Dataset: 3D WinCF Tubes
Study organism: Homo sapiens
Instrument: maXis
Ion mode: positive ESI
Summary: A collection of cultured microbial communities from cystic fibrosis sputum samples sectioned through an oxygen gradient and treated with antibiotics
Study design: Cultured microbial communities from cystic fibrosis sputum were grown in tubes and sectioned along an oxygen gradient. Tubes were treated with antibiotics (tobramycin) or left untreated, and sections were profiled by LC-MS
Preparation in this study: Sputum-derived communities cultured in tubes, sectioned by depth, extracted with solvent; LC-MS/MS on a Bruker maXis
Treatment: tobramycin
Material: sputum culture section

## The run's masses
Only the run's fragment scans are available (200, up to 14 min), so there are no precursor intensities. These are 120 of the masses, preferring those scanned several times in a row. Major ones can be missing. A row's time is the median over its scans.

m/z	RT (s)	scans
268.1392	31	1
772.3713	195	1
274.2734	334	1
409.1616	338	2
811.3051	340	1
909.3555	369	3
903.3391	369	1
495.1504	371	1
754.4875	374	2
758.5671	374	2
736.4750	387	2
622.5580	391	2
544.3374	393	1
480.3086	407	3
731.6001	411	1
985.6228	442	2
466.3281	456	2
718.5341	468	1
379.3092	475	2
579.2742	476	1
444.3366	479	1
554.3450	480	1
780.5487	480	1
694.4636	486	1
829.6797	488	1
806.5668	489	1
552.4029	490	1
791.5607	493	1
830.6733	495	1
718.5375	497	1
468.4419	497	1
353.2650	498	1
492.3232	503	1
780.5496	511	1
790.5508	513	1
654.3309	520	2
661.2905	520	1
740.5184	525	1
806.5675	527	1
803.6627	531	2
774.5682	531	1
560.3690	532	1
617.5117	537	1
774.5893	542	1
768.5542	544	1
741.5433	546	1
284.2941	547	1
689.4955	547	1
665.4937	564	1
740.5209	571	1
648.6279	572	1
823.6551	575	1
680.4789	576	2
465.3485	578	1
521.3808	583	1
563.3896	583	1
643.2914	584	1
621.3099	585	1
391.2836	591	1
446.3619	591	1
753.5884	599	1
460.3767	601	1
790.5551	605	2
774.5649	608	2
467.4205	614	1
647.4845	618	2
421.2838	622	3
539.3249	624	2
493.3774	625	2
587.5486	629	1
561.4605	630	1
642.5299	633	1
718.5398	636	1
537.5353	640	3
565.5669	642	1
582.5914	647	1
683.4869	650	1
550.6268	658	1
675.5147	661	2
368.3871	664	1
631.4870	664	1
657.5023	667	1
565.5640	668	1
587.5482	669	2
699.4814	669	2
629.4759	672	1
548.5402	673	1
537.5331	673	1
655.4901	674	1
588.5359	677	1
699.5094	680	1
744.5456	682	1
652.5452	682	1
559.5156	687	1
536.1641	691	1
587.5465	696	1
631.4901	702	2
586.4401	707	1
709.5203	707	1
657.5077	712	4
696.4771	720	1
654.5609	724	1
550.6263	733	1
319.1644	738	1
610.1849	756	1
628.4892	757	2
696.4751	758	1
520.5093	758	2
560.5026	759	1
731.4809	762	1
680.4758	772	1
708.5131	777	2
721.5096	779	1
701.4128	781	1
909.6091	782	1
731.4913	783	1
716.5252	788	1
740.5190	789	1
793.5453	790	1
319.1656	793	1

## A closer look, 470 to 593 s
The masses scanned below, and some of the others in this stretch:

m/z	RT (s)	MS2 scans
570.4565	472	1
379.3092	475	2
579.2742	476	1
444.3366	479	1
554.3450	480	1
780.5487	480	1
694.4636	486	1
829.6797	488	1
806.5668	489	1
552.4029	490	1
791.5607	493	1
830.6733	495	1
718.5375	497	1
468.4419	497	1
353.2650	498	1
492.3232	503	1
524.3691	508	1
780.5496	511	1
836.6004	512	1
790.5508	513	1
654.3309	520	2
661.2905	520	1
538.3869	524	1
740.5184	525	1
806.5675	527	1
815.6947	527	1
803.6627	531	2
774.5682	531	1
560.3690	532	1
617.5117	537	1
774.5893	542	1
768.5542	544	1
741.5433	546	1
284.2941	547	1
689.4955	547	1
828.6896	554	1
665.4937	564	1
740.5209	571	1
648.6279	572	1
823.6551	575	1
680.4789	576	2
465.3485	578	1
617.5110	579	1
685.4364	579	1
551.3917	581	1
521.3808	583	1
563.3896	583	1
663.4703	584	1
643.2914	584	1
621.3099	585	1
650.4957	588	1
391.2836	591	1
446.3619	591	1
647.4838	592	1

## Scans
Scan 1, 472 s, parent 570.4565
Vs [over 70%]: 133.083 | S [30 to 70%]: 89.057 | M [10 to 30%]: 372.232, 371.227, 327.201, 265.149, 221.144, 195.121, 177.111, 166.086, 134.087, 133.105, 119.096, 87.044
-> Best ion formula, uncertain: C29H64NO9+. This spectrum alone may not be enough to confirm it. Some main peaks are unassigned, so the spectrum may be mixed.

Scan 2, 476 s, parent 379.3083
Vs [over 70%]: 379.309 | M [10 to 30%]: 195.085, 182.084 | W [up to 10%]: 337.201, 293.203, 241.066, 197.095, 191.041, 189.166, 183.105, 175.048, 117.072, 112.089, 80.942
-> Best ion formula, uncertain: C24H40N2Na+. This scan alone may not settle the call.

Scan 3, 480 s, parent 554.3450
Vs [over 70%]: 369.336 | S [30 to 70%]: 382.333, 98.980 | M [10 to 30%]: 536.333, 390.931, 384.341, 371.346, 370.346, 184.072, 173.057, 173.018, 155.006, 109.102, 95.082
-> Best ion formula, uncertain: C26H53NO9P+. Confidence 0.79.
Assigned peaks:
- 536.333 = C26H51NO8P+ (H2O lost)
- 382.333 = C23H44NO3+
- 369.336 = C23H45O3+
- 173.057 = C4H14O5P+
- 109.102 = C8H13+

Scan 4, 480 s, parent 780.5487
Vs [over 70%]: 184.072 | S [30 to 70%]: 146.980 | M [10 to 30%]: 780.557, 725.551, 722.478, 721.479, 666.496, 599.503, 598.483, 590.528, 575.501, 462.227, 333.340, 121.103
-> Best ion formula, uncertain: C44H79NO8P+. This scan alone may not settle the call. Confidence 0.77.
Assigned peaks:
- 780.557 = C44H79NO8P+ (precursor)
- 725.551 = C42H78O7P+ (C2HNO lost)
- 722.478 = C40H69NO8P+ (C4H10 lost)
- 721.479 = C41H70O8P+ (C3H9N lost)
- 599.503 = C39H67O4+
- 575.501 = C37H67O4+
- 462.227 = C21H37NO8P+

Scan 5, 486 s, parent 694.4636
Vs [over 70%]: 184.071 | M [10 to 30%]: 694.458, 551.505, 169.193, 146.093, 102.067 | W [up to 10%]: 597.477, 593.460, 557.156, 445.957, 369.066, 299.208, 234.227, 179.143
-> Tentatively the lipid PS 29:0 (C35H68NO10P, [M+H]+). This scan alone may not settle the call. Confidence 0.69.
Assigned peaks:
- 694.458 = C35H69NO10P+ (precursor)
- 179.143 = C12H19O+
- 169.193 = C12H25+

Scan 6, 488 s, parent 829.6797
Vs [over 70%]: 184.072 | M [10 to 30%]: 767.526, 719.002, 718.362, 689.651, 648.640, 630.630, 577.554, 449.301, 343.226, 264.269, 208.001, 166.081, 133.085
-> Best ion formula, uncertain: C47H94N2O7P+. Confidence 0.57.
Assigned peaks:
- 648.640 = C46H82N+
- 264.269 = C18H34N+

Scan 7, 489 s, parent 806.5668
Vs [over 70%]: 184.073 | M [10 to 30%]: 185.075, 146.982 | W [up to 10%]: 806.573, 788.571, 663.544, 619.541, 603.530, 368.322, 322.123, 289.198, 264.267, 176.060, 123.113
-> Likely the lipid PC 38:6 (C46H80NO8P, [M+H]+). Confidence 0.74.
Assigned peaks:
- 806.573 = C46H81NO8P+ (precursor)
- 663.544 = C41H76O4P+
- 603.530 = C39H71O4+
- 322.123 = C23H16NO+
- 289.198 = C15H29O5+
- 264.267 = C18H34N+
- 146.982 = C4H4O4P+

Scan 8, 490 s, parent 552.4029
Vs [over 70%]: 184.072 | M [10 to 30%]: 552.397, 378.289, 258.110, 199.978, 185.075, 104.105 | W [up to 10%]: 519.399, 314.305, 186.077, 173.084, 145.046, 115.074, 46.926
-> C28H59NO7P+; most likely C28H58NO7P as [M+H]+. No structure assigned. Confidence 0.98. Class: Glycerophospholipids.
Ranked candidates:
- CC(C)CCCCCCCCCCCCCC(C)CC(=O)OCC(O)COP(=O)([O-])OCC[N+](C)(C)C as [M+H]+ (0.15)
- CC(C)CCCC(C)CCCC(C)CCCC(C)CC(=O)OC(CO)COP(=O)(O)OCC[N+](C)(C)C as [M+H]+ (0.03)
- something else (0.82)
Assigned peaks:
- 552.397 = C28H59NO7P+ (precursor)
- 314.305 = C19H40NO2+
- 115.074 = C6H11O2+

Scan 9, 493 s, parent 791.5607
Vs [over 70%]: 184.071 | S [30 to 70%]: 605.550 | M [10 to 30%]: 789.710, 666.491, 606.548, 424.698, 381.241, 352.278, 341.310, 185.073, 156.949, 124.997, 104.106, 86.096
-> Small ions: 104.106 C5H14NO+, 86.096 C5H12N+. No formula scored well. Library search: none.

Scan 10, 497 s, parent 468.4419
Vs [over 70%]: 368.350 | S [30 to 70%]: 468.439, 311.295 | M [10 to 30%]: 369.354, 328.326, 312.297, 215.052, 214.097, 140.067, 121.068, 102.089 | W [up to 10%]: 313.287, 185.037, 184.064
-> Best ion formula, uncertain: C29H58NO3+. Confidence 0.59.
Assigned peaks:
- 468.439 = C29H58NO3+ (precursor)
- 368.350 = C23H46NO2+
- 311.295 = C20H39O2+

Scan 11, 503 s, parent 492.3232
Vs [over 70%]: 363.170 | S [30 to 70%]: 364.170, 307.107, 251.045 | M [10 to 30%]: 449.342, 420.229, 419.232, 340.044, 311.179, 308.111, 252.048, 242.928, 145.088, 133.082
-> Best ion formula, uncertain: C28H47NO4P+. This spectrum alone may not be enough to confirm it. Confidence 0.53.
Assigned peaks:
- 420.229 = C23H35NO4P+ (C5H12 lost)
- 419.232 = C24H36O4P+ (C4H11N lost)
- 363.170 = C20H28O4P+
- 311.179 = C17H28O3P+
- 307.107 = C16H20O4P+
- 251.045 = C12H12O4P+

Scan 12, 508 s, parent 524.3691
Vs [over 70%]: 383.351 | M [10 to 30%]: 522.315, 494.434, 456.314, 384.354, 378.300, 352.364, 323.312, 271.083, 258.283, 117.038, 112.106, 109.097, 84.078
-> Best ion formula, uncertain: C26H55NO7P+.

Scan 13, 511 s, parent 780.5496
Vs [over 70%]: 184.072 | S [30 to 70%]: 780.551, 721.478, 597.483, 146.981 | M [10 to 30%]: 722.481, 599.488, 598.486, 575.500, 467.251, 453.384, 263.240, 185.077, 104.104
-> Best ion formula, uncertain: C42H80NNaO8P+. Confidence 0.74. Class: Glycerophospholipids.
Assigned peaks:
- 780.551 = C42H80NNaO8P+ (precursor)
- 721.478 = C39H71NaO8P+ (C3H9N lost)
- 467.251 = C23H41NaO6P+
- 146.981 = C2H5NaO4P+

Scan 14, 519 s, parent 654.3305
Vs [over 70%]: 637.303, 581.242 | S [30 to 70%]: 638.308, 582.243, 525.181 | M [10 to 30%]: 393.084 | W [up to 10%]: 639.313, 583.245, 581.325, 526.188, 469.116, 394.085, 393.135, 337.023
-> Best ion formula, uncertain: C33H54NO8P2+. This spectrum alone may not be enough to confirm it. Confidence 0.54.
Ranked candidates for C33H50O8P2 [M+NH4]+:
- CC(C)(C)c1ccc(OP2(=O)OCC3(CO2)COP(=O)(Oc2ccc(C(C)(C)C)cc2C(C)(C)C)OC3)c(C(C)(C)C)c1 (0.25)
- something else (0.75)
Assigned peaks:
- 637.303 = C33H51O8P2+ (NH3 lost)
- 581.242 = C29H43O8P2+ (C4H11N lost)
- 525.181 = C25H35O8P2+
- 469.116 = C21H27O8P2+
- 393.084 = C15H23O8P2+

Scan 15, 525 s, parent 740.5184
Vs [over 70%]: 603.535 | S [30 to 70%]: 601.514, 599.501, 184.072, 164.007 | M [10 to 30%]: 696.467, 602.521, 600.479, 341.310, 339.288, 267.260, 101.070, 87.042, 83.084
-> Best ion formula, uncertain: C41H75NO8P+. This scan alone may not settle the call. Confidence 0.82.
Assigned peaks:
- 603.535 = C39H71O4+
- 599.501 = C39H67O4+
- 339.288 = C21H39O3+

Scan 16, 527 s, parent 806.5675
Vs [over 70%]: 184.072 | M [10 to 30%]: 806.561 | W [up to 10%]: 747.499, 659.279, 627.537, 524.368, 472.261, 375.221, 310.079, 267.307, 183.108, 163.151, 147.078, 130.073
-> Likely the lipid PC 38:6 (C46H80NO8P, [M+H]+). Confidence 0.74.
Assigned peaks:
- 806.561 = C46H81NO8P+ (precursor)
- 747.499 = C43H72O8P+ (C3H9N lost)
- 627.537 = C41H71O4+

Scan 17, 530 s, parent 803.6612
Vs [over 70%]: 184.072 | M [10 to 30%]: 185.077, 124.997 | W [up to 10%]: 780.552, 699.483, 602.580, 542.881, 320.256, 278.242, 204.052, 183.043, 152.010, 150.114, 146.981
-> Best ion formula, uncertain: C45H92N2O7P+. Confidence 0.74.
Assigned peaks:
- 602.580 = C40H76NO2+
- 320.256 = C20H34NO2+
- 183.043 = C12H7O2+
- 152.010 = C3H7NO4P+
- 124.997 = C4HN2O3+

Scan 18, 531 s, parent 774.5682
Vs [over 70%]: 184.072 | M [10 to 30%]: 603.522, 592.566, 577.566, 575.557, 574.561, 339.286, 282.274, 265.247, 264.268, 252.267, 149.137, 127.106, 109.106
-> Best ion formula, uncertain: C42H81NO9P+. This scan alone may not settle the call. Confidence 0.71.
Assigned peaks:
- 592.566 = C38H74NO3+
- 339.286 = C21H39O3+
- 264.268 = C18H34N+
- 252.267 = C17H34N+

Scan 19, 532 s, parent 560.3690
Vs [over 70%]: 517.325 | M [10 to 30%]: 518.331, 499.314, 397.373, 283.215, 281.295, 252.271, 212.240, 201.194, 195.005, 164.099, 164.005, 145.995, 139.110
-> Likely the lipid LPE 22:0 (C27H56NO7P, [M+Na]+).

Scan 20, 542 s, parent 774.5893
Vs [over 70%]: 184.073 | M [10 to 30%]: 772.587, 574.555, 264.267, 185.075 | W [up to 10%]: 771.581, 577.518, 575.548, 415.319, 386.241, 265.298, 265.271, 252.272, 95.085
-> Small ions: 95.085 C7H11+. No formula scored well. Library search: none.

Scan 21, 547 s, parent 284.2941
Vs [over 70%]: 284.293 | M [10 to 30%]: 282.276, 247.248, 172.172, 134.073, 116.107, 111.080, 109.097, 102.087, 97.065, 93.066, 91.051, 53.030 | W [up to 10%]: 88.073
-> Best ion formula, uncertain: C18H38NO+.

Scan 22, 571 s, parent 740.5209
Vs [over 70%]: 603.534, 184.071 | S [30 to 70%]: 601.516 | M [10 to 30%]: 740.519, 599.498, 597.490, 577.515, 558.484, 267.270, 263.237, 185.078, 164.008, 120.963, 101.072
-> Best ion formula, uncertain: C41H75NO8P+. Confidence 0.57. Class: Glycerophospholipids.
Assigned peaks:
- 740.519 = C41H75NO8P+ (precursor)
- 603.534 = C39H71O4+
- 601.516 = C39H69O4+
- 599.498 = C39H67O4+
- 597.490 = C39H65O4+
- 577.515 = C37H69O4+
- 558.484 = C36H64NO3+
- 263.237 = C18H31O+

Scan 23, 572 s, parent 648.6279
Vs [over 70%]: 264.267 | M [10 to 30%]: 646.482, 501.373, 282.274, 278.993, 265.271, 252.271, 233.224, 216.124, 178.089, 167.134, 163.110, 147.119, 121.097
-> Likely the lipid Cer 42:2;O2 (C42H81NO3, [M+H]+).

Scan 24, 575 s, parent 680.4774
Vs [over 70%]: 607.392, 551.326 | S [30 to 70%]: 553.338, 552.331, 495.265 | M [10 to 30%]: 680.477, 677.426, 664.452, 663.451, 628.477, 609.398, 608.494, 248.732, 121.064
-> Likely Tris(2,4-di-tert-butylphenyl)phosphate, CC(C)(C)c1ccc(OP(=O)(Oc2ccc(C(C)(C)C)cc2C(C)(C)C)Oc2ccc(C(C)(C)C)cc2C(C)(C)C)c(C(C)(C)C)c1 (C42H63O4P, [M+NH4]+). Confidence 0.80.
Ranked candidates for C42H63O4P [M+NH4]+:
- Tris(2,4-di-tert-butylphenyl)phosphate, CC(C)(C)c1ccc(OP(=O)(Oc2ccc(C(C)(C)C)cc2C(C)(C)C)Oc2ccc(C(C)(C)C)cc2C(C)(C)C)c(C(C)(C)C)c1 (0.80)
- something else (0.20)
Assigned peaks:
- 680.477 = C42H67NO4P+ (precursor)
- 664.452 = C41H63NO4P+ (CH4 lost)
- 663.451 = C42H64O4P+ (NH3 lost)
- 607.392 = C38H56O4P+ (C4H11N lost)
- 553.338 = C34H50O4P+
- 551.326 = C34H48O4P+
- 495.265 = C30H40O4P+
- 121.064 = C8H9O+

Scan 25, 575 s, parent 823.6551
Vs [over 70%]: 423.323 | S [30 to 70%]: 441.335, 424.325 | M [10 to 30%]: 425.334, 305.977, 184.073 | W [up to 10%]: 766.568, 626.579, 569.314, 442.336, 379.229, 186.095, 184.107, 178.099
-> The ion is C54H88NaO4+. This scan alone may not settle the call. Confidence 0.92.

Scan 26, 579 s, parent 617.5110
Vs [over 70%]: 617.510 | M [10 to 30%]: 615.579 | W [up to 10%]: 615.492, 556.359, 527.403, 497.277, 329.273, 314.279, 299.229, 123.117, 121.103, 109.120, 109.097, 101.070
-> Small ions: 123.117 C9H15+, 101.070 C4H9N2O+. No formula scored well. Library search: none.

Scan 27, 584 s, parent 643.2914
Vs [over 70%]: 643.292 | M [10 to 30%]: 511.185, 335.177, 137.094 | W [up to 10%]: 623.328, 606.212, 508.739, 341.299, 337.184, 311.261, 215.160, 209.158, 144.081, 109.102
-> Best ion formula, uncertain: C33H50NaO7P2+. Another ion of the same compound would help confirm this.

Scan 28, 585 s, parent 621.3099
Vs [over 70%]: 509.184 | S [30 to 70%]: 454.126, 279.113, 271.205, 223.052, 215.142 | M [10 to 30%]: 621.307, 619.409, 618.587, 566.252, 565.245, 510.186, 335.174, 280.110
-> C33H51O7P2+; most likely C33H50O7P2 as [M+H]+. No structure assigned. This scan alone may not settle the call. Confidence 0.92.
Ranked candidates for C33H50O7P2 [M+H]+:
- CC(C)(C)c1ccc(OP2OCC3(CO2)COP(=O)(Oc2ccc(C(C)(C)C)cc2C(C)(C)C)OC3)c(C(C)(C)C)c1 (0.40)
- something else (0.60)
Assigned peaks:
- 621.307 = C33H51O7P2+ (precursor)
- 565.245 = C29H43O7P2+ (C4H8 lost)
- 509.184 = C25H35O7P2+
- 271.205 = C19H27O+
- 215.142 = C15H19O+

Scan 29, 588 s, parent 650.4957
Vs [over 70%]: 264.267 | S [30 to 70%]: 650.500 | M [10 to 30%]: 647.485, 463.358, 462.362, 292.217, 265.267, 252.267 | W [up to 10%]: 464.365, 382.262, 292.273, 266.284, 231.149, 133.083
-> Best ion formula, uncertain: C36H69NNaO7+. Another ion of the same compound would help confirm this. Confidence 0.79.
Assigned peaks:
- 650.500 = C36H69NNaO7+ (precursor)
- 464.365 = C26H51NNaO4+
- 463.358 = C25H51O7+
- 266.284 = C18H36N+
- 252.267 = C17H34N+

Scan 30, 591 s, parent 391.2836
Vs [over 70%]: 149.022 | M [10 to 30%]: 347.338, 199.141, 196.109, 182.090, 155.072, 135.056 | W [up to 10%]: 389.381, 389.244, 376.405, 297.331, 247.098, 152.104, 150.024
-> Best ion formula, uncertain: C24H39O4+. Confidence 0.71. Class: Benzene and substituted derivatives.
Assigned peaks:
- 149.022 = C8H5O3+

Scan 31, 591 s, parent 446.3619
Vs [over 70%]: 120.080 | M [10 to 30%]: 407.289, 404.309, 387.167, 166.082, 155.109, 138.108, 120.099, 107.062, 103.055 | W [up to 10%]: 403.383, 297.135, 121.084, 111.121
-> C28H48NO3+; most likely C28H47NO3 as [M+H]+. No structure assigned. Confidence 0.81. Class: Carboxylic acids and derivatives.
Ranked candidates for C28H47NO3 [M+H]+:
- 2-(nonadecanoylamino)-3-phenylpropanoic acid, CCCCCCCCCCCCCCCCCCC(=O)NC(Cc1ccccc1)C(=O)O (in silico) (0.11)
- methyl (2S)-2-(octadecanoylamino)-3-phenylpropanoate, CCCCCCCCCCCCCCCCCC(=O)NC(Cc1ccccc1)C(=O)OC (in silico) (0.09)
- something else (0.80)
Assigned peaks:
- 120.080 = C8H10N+
- 103.055 = C8H7+

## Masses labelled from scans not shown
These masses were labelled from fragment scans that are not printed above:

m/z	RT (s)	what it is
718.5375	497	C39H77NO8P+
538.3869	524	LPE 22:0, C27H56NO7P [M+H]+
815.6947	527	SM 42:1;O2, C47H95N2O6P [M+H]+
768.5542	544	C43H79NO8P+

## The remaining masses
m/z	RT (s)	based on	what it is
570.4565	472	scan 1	tentatively C29H64NO9+ (the spectrum may be mixed)
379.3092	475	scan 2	tentatively C24H40N2Na+
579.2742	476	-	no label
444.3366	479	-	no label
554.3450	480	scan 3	tentatively C26H53NO9P+
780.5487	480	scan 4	tentatively C44H79NO8P+
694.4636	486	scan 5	tentatively PS 29:0, C35H68NO10P [M+H]+
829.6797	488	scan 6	tentatively C47H94N2O7P+
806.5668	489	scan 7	likely PC 38:6, C46H80NO8P [M+H]+
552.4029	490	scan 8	probably C28H58NO7P [M+H]+
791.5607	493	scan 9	no label
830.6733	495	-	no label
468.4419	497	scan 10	tentatively C29H58NO3+
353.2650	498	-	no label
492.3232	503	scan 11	tentatively C28H47NO4P+
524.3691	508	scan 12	tentatively C26H55NO7P+
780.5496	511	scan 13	tentatively C42H80NNaO8P+
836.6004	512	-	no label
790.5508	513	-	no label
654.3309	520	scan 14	tentatively C33H54NO8P2+
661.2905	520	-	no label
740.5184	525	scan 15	tentatively C41H75NO8P+
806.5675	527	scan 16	likely PC 38:6, C46H80NO8P [M+H]+
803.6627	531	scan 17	tentatively C45H92N2O7P+
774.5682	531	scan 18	tentatively C42H81NO9P+
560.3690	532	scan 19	likely LPE 22:0, C27H56NO7P [M+Na]+
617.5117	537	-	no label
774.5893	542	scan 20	no label
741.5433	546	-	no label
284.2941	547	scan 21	tentatively C18H38NO+
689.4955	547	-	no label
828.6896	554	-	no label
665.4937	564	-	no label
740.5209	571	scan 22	tentatively C41H75NO8P+
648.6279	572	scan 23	likely Cer 42:2;O2, C42H81NO3 [M+H]+
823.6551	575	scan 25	probably C54H88NaO4+
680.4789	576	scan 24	likely Tris(2,4-di-tert-butylphenyl)phosphate, C42H63O4P [M+NH4]+, usually a lab contaminant
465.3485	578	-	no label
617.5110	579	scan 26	no label
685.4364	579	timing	probably [M+Na]+ of the molecule that gives 680.4789 (likely Tris(2,4-di-tert-butylphenyl)phosphate), usually a lab contaminant
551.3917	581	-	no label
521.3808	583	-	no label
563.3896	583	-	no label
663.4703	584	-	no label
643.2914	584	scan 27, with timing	probably [M+Na]+ of the molecule that gives 621.3099 (C33H50O7P2)
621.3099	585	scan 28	probably C33H50O7P2 [M+H]+
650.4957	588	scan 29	tentatively C36H69NNaO7+
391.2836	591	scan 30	tentatively C24H39O4+
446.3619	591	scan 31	probably C28H47NO3 [M+H]+
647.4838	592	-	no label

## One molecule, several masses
- At 576 s, 2 masses probably come from one molecule, likely Tris(2,4-di-tert-butylphenyl)phosphate (C42H63O4P), usually a lab contaminant: 680.4789 [M+NH4]+ and 685.4364 [M+Na]+.
- At 585 s, 2 masses probably come from one molecule, C33H50O7P2: 621.3099 [M+H]+ and 643.2914 [M+Na]+.